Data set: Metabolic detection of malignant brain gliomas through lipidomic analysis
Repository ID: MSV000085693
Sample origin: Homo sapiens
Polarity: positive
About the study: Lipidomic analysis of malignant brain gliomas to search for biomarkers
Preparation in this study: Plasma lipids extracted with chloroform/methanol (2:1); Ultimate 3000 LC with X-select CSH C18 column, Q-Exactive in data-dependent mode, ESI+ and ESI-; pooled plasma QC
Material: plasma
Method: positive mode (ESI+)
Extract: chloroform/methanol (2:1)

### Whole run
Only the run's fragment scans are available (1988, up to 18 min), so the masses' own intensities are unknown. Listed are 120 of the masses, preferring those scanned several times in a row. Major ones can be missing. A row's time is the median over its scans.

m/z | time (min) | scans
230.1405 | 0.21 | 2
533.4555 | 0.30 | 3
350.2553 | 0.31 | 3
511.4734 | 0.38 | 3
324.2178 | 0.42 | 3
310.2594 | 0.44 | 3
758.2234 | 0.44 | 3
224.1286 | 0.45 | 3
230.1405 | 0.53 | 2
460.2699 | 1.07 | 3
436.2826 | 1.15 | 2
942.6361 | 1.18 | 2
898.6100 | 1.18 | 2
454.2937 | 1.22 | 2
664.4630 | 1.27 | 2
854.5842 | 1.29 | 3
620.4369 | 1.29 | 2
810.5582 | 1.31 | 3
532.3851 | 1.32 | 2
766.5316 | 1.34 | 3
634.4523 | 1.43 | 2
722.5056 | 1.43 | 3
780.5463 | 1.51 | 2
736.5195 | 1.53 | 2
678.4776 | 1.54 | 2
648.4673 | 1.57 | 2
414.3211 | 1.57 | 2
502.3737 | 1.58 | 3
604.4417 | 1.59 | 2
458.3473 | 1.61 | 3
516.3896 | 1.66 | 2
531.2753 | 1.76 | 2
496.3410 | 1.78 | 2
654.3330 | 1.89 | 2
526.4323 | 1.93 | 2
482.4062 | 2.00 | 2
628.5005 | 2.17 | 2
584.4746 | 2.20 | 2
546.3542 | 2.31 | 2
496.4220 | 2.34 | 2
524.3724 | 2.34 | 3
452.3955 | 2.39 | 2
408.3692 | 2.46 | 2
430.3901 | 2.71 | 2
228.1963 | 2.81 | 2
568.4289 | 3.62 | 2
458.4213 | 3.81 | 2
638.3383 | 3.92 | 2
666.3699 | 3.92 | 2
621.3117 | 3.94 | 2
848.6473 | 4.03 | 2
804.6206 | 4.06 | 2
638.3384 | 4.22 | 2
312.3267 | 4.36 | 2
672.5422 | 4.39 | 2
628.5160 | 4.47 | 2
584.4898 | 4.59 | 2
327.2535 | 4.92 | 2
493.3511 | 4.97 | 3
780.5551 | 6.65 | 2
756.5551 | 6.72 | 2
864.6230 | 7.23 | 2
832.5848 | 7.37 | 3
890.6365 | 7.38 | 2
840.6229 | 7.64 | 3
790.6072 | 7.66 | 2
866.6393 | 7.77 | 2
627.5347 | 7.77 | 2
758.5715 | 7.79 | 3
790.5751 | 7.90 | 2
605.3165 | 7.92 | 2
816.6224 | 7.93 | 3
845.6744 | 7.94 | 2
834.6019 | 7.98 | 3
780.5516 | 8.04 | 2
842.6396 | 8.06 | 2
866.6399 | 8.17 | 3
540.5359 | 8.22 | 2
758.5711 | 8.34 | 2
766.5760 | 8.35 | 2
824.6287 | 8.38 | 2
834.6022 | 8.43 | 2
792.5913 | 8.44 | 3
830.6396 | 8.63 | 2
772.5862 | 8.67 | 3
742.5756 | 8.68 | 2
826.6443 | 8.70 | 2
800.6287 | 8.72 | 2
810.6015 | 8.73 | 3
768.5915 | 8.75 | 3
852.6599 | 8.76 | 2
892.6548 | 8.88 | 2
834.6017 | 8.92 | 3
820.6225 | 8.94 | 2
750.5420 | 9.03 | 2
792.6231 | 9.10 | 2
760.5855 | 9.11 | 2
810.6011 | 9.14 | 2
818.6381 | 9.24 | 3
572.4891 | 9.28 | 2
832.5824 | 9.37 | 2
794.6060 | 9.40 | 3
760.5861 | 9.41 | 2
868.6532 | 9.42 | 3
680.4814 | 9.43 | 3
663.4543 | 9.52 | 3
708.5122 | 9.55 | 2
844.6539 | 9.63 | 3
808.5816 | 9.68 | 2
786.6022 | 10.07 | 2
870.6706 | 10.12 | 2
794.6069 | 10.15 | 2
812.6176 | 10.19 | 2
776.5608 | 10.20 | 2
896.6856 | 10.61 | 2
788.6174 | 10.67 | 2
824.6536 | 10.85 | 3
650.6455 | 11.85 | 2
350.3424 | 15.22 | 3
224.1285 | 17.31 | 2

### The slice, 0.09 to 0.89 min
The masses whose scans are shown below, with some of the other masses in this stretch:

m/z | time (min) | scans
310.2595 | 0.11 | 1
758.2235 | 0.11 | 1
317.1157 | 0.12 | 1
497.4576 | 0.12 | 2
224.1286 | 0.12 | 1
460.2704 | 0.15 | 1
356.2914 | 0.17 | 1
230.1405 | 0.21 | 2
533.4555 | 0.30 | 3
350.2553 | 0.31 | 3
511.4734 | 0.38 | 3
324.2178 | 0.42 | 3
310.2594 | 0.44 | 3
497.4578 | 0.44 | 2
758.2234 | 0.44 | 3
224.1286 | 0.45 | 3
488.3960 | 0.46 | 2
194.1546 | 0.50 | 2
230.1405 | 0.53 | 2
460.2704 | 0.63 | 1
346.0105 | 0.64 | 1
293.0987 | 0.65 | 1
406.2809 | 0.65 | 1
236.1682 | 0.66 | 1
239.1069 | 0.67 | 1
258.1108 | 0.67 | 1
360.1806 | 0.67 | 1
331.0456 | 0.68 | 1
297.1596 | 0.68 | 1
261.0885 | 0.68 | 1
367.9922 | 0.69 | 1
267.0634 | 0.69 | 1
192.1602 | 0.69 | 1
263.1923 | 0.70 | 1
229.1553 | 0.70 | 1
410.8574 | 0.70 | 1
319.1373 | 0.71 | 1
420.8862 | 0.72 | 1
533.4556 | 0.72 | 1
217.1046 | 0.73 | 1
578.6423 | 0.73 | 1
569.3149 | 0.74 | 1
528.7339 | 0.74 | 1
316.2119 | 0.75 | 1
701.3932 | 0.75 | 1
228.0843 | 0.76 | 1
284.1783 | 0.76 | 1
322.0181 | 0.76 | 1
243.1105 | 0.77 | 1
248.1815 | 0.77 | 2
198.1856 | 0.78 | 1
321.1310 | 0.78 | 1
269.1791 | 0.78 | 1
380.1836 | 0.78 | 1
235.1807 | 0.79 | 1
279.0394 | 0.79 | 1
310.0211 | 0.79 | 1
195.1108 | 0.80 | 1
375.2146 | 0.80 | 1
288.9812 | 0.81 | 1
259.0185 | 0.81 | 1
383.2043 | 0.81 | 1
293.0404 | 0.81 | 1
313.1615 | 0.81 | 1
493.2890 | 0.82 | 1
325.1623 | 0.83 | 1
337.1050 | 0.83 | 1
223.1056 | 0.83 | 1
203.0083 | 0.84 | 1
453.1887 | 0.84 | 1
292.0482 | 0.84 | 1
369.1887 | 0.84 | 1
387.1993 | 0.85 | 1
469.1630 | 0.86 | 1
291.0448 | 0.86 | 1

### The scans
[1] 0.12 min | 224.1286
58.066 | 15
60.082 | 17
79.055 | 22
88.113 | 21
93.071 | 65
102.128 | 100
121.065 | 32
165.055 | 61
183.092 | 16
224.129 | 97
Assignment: The ion is C12H18NO3+. (p = 1.00).
Fragment ions:
- 58.066: C3H8N+
- 60.082: C3H10N+
- 79.055: C6H7+
- 88.113: C5H14N+
- 93.071: C7H9+
- 121.065: C8H9O+
- 165.055: C9H9O3+ loss of C3H9N
- 224.129: C12H18NO3+ (precursor)

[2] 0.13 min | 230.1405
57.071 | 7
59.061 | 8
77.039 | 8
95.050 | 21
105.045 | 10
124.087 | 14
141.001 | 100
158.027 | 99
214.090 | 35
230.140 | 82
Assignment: Best ion formula, uncertain: C12H16N5+. This spectrum alone may not be enough to confirm it. Much of the strong signal is not assigned to this ion.

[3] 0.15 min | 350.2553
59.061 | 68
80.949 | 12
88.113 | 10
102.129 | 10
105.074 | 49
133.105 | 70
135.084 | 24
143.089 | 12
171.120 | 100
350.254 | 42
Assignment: Small ions: 102.129 C6H16N+, 88.113 C5H14N+, 59.061 C2H7N2+.

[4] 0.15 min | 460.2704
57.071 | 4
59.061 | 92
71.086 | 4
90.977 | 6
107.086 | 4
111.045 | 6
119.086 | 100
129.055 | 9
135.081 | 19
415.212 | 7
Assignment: Small ions: 135.081 C9H11O+, 129.055 C6H9O3+, 119.086 C9H11+, 111.045 C6H7O2+.

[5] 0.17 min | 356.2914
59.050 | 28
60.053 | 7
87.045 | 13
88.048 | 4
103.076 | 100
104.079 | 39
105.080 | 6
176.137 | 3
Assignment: Small ions: 103.076 C5H11O2+, 87.045 C4H7O2+, 59.050 C3H7O+.

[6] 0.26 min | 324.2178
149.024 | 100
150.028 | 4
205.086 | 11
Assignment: [M+NH4]+ of C18H26O4; a weak lead is 2-O-(3-methylbutyl) 1-O-pentyl benzene-1,2-dicarboxylate, CCCCCOC(=O)c1ccccc1C(=O)OCCC(C)C or something close to it. (p = 0.51). Class: Benzene and substituted derivatives.
Fragment ions:
- 149.024: C8H5O3+

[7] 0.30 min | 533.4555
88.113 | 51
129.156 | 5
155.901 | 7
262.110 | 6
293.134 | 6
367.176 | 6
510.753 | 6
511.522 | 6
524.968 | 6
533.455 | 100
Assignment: The ion is C32H62NaO4+. Another ion of the same compound would help confirm this.

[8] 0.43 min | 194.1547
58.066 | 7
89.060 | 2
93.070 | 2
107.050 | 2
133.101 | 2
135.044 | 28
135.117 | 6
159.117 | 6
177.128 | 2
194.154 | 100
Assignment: Likely formula C12H19NO ([M+H]+, ion C12H20NO+).

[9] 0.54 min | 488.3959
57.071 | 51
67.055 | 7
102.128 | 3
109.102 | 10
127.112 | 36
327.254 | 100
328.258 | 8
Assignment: Best ion formula, uncertain: C27H54NO6+.
Fragment ions:
- 57.071: C4H9+
- 67.055: C5H7+
- 109.102: C8H13+
- 127.112: C8H15O+
- 327.254: C19H35O4+

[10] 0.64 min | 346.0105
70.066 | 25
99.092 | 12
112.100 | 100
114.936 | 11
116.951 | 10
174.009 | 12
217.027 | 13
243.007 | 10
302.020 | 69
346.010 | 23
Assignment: Small ions: 99.092 C5H11N2+, 70.066 C4H8N+.

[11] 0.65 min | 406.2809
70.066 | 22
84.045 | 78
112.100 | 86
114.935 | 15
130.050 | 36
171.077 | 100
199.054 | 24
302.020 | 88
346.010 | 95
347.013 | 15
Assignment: Best ion formula, uncertain: C20H40NO7+. This scan alone may not settle the call. Much of the strong signal is not assigned to this ion.

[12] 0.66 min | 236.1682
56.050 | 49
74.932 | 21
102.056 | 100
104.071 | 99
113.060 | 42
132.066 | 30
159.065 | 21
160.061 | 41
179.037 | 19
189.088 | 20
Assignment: Small ions: 104.071 C4H10NO2+.

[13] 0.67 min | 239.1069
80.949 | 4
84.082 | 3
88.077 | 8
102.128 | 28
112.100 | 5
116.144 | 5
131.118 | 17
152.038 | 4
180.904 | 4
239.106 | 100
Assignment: 4-(2-Hydroxyethyl)-1-piperazineethanesulfonic acid, O=S(=O)(O)CCN1CCN(CCO)CC1; C8H18N2O4S, [M+H]+. No standard was run. (p = 0.95). Class: Diazinanes.
Fragment ions:
- 84.082: C5H10N+
- 88.077: C4H10NO+
- 102.128: C6H16N+
- 116.144: C7H18N+
- 131.118: C6H15N2O+ from *N1CCN(CCO)CC1
- 152.038: C4H10NO3S+ loss of C4H9NO
- 239.106: C8H19N2O4S+ (precursor)
Candidates for C8H18N2O4S [M+H]+, with the chance of each:
- 4-(2-Hydroxyethyl)-1-piperazineethanesulfonic acid, O=S(=O)(O)CCN1CCN(CCO)CC1: 0.95
- other: 0.05

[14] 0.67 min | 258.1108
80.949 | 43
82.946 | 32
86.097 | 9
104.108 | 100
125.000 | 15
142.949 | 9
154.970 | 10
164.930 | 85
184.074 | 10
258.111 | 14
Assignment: The ion is C8H21NO6P+. Much of the strong signal is not assigned to this ion.

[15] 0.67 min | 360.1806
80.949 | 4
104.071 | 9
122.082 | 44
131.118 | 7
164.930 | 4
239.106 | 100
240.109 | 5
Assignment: Small ions: 131.118 C6H15N2O+, 122.082 C4H12NO3+, 104.071 C4H10NO2+.

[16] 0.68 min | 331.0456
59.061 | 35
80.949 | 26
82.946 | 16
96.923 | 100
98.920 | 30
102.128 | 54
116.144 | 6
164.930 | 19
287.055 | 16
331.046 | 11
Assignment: Likely inorganic or metal-containing ion. (p = 0.80)

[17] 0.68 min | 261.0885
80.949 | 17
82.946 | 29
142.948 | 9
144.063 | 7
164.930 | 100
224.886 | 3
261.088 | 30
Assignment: Appears at about the same time as scan 13, and the two masses fit one molecule, C8H18N2O4S, as [M+H]+ there and [M+Na]+ here. So this ion is probably C8H18N2NaO4S+.

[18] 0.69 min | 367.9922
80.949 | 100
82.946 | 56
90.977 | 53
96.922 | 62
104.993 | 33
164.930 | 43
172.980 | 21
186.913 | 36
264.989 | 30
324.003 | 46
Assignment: Likely inorganic or metal-containing ion. (p = 0.80)

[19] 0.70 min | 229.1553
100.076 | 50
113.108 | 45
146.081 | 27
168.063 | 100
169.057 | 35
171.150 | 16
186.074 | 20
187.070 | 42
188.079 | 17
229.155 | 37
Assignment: Best ion formula, uncertain: C11H21N2O3+. This scan alone may not settle the call.

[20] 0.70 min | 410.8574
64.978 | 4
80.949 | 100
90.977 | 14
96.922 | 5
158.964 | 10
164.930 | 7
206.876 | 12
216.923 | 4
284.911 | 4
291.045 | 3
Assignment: Likely inorganic or metal-containing ion. (p = 0.80)

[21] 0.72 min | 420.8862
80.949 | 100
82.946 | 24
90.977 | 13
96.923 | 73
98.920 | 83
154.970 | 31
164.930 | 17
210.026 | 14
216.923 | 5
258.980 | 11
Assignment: Likely inorganic or metal-containing ion. (p = 0.80)

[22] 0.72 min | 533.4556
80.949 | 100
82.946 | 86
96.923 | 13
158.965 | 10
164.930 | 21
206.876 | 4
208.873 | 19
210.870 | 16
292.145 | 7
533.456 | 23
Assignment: Best ion formula, uncertain: C32H62NaO4+. Another ion of the same compound would help confirm this. Much of the strong signal is not assigned to this ion.

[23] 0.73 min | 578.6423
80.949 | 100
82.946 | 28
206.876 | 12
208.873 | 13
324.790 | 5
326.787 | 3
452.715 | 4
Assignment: Likely inorganic or metal-containing ion. (p = 0.80)

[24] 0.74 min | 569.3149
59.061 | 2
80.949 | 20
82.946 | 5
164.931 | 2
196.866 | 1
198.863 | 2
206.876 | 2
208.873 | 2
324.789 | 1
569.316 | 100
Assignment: Best ion formula, uncertain: C24H50NaO13+. Another ion of the same compound would help confirm this.

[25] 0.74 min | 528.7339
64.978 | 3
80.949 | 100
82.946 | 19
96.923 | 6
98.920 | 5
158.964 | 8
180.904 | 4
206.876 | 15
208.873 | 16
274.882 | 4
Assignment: Likely inorganic or metal-containing ion. (p = 0.80)

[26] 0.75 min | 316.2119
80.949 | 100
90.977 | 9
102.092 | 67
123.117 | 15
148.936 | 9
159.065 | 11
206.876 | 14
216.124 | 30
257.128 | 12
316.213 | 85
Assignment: Best ion formula, uncertain: C16H30NO5+.

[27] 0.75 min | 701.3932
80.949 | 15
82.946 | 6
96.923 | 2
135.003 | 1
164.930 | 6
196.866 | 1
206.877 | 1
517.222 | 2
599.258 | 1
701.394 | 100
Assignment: Best ion formula, uncertain: C30H62NaO16+. Another ion of the same compound would help confirm this.

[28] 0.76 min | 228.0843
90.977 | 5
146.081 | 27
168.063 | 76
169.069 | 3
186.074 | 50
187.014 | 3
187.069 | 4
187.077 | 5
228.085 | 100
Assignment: Tentative formulas, best first: C8H15NNaO5+, score 0.12. Losses from the precursor: C2H2O to 186.074, C2H4O2 to 168.063. Small ions: 146.081 C6H12NO3+.

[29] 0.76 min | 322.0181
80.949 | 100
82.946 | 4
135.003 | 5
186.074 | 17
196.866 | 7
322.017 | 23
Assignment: Likely inorganic or metal-containing ion. (p = 0.80)

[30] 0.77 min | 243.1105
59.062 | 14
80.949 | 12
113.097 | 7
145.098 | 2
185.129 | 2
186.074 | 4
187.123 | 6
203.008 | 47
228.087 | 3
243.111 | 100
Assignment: Small ions: 145.098 C6H13N2O2+, 113.097 C7H13O+.

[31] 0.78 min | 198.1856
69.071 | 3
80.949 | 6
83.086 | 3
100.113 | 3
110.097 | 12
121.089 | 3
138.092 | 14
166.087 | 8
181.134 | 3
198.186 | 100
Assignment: Best ion formula, uncertain: C12H24NO+.

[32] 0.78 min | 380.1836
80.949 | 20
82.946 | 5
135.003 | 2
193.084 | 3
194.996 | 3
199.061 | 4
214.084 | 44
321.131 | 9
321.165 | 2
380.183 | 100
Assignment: Tentatively Laudanosine, COc1ccc(CC2c3cc(OC)c(OC)cc3CCN2C)cc1OC (C21H27NO4, [M+Na]+). This scan alone may not settle the call. (p = 0.63).
Fragment ions:
- 193.084: C9H14NaO3+
- 214.084: C11H13NNaO2+
- 380.183: C21H27NNaO4+ (precursor)
Candidates for C21H27NO4 [M+Na]+, with the chance of each:
- Laudanosine, COc1ccc(CC2c3cc(OC)c(OC)cc3CCN2C)cc1OC: 0.63
- COc1cc2c(cc1OC)C(Cc1cccc(OC)c1OC)N(C)CC2: 0.04
- other: 0.33

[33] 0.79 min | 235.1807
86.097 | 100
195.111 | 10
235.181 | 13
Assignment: Likely formula C14H22N2O ([M+H]+, ion C14H23N2O+). (p = 0.98).
Fragment ions:
- 86.097: C5H12N+
- 235.181: C14H23N2O+ (precursor)

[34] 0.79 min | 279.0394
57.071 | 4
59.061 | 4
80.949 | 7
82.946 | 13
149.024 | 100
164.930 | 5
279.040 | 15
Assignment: No annotation.

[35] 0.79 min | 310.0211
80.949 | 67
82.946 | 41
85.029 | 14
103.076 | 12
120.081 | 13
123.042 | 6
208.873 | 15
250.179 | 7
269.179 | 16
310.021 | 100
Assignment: Small ions: 103.076 C5H11O2+, 85.029 C4H5O2+.

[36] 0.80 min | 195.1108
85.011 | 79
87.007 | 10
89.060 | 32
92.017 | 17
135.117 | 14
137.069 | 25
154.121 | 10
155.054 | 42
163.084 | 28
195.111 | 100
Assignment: Losses from the precursor: CH4O to 163.084. Small ions: 89.060 C4H9O2+.

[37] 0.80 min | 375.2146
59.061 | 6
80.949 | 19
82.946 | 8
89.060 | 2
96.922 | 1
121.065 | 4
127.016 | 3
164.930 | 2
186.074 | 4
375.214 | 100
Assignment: Best ion formula, uncertain: C20H32NaO5+. This scan alone may not settle the call.

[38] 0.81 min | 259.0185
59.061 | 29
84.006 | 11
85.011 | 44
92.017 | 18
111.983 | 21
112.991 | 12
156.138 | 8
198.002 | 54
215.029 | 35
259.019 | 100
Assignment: Likely formula C7H12N2O3S2 ([M+Na]+, ion C7H12N2NaO3S2+). (p = 0.71).
Fragment ions:
- 59.061: C2H7N2+
- 84.006: CH3NNaO2+
- 85.011: C4H5S+
- 92.017: C2H6NOS+
- 111.983: C2H3NNaOS+
- 198.002: C6H9NNaOS2+ loss of CH3NO2
- 215.029: C6H12N2NaOS2+ loss of CO2
- 259.019: C7H12N2NaO3S2+ (precursor)
Candidates for C7H12N2O3S2 [M+Na]+, with the chance of each:
- NC(=O)CSSCC=CCOC(N)=O (in silico): 0.12
- other: 0.88

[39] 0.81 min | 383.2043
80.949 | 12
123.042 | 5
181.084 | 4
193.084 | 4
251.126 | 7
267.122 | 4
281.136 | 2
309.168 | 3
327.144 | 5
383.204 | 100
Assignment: Best ion formula, uncertain: C18H32NaO7+. (p = 0.89).
Fragment ions:
- 123.042: C5H8NaO2+
- 181.084: C8H14NaO3+
- 193.084: C9H14NaO3+
- 251.126: C12H20NaO4+
- 267.122: C12H20NaO5+
- 309.168: C15H26NaO5+ loss of C3H6O2
- 327.144: C14H24NaO7+ loss of C4H8
- 383.204: C18H32NaO7+ (precursor)

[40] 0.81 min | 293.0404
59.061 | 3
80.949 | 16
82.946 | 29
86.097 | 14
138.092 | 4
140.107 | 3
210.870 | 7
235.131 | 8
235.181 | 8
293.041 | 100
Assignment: Small ions: 86.097 C5H12N+.

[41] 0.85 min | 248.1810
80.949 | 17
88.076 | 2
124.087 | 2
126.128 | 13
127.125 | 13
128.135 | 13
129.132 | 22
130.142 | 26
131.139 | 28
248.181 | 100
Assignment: Small ions: 126.128 C8H16N+, 88.076 C4H10NO+.

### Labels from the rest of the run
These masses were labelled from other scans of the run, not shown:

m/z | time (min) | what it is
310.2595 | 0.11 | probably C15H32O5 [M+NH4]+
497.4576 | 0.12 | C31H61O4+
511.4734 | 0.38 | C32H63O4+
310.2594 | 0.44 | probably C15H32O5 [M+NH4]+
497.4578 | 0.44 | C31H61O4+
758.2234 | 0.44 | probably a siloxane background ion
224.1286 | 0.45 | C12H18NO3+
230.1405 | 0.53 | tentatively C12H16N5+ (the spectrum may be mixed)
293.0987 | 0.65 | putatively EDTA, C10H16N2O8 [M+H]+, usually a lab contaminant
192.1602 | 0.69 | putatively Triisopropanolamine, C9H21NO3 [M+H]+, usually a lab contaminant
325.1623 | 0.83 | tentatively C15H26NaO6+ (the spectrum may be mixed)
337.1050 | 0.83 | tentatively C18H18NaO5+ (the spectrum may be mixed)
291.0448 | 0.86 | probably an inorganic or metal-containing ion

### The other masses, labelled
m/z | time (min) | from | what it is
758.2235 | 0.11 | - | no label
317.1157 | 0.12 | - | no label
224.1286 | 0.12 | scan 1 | C12H18NO3+
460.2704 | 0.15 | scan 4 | no label
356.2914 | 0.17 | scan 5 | no label
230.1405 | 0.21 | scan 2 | tentatively C12H16N5+ (the spectrum may be mixed)
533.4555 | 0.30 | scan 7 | probably C32H62NaO4+
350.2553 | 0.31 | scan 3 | no label
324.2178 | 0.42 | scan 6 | tentatively 2-O-(3-methylbutyl) 1-O-pentyl benzene-1,2-dicarboxylate or an isomer, C18H26O4 [M+NH4]+, usually a lab contaminant
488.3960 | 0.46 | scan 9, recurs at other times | tentatively C27H54NO6+ (perhaps background, or a peak's tail)
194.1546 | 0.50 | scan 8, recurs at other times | probably C12H19NO [M+H]+ (perhaps background, or a peak's tail)
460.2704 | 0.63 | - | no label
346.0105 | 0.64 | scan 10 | no label
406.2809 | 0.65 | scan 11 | tentatively C20H40NO7+ (the spectrum may be mixed)
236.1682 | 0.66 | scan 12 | no label
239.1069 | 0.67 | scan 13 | 4-(2-Hydroxyethyl)-1-piperazineethanesulfonic acid, C8H18N2O4S [M+H]+, usually a lab contaminant
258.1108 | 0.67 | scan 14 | probably C8H21NO6P+ (the spectrum may be mixed)
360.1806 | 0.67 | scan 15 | no label
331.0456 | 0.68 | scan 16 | probably an inorganic or metal-containing ion
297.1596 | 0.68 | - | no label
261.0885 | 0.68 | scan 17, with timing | probably [M+Na]+ of the molecule that gives 239.1069 (C8H18N2O4S), usually a lab contaminant
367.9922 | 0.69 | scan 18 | probably an inorganic or metal-containing ion
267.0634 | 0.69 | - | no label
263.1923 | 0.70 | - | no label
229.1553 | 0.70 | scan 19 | tentatively C11H21N2O3+
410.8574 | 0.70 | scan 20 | probably an inorganic or metal-containing ion
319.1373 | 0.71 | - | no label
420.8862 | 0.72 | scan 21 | probably an inorganic or metal-containing ion
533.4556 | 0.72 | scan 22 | tentatively C32H62NaO4+ (the spectrum may be mixed)
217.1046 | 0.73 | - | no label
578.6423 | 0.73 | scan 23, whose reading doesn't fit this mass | no label
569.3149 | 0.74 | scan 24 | tentatively C24H50NaO13+
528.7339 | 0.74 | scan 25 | probably an inorganic or metal-containing ion
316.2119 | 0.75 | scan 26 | tentatively C16H30NO5+
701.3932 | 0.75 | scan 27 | tentatively C30H62NaO16+
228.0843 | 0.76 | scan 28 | no label
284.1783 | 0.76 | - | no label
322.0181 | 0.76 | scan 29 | probably an inorganic or metal-containing ion
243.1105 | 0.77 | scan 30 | no label
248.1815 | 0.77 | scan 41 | no label
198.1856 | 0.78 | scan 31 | tentatively C12H24NO+
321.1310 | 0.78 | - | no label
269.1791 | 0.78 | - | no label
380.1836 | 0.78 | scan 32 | tentatively Laudanosine, C21H27NO4 [M+Na]+
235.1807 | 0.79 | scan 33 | probably C14H22N2O [M+H]+
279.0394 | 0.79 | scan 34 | no label
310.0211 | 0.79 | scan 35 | no label
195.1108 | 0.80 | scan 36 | no label
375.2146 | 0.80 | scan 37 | tentatively C20H32NaO5+
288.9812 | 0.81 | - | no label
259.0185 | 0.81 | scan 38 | probably C7H12N2O3S2 [M+Na]+
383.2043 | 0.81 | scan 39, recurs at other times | tentatively C18H32NaO7+ (perhaps background, or a peak's tail)
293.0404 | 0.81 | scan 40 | no label
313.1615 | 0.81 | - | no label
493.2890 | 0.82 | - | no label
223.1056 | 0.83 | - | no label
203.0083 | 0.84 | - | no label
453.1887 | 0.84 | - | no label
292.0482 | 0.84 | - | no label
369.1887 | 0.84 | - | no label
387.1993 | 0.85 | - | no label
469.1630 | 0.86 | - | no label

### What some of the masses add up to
- At 0.67 min, 2 masses probably come from one molecule, 4-(2-Hydroxyethyl)-1-piperazineethanesulfonic acid (C8H18N2O4S), usually a lab contaminant: 239.1069 [M+H]+ and 261.0885 [M+Na]+.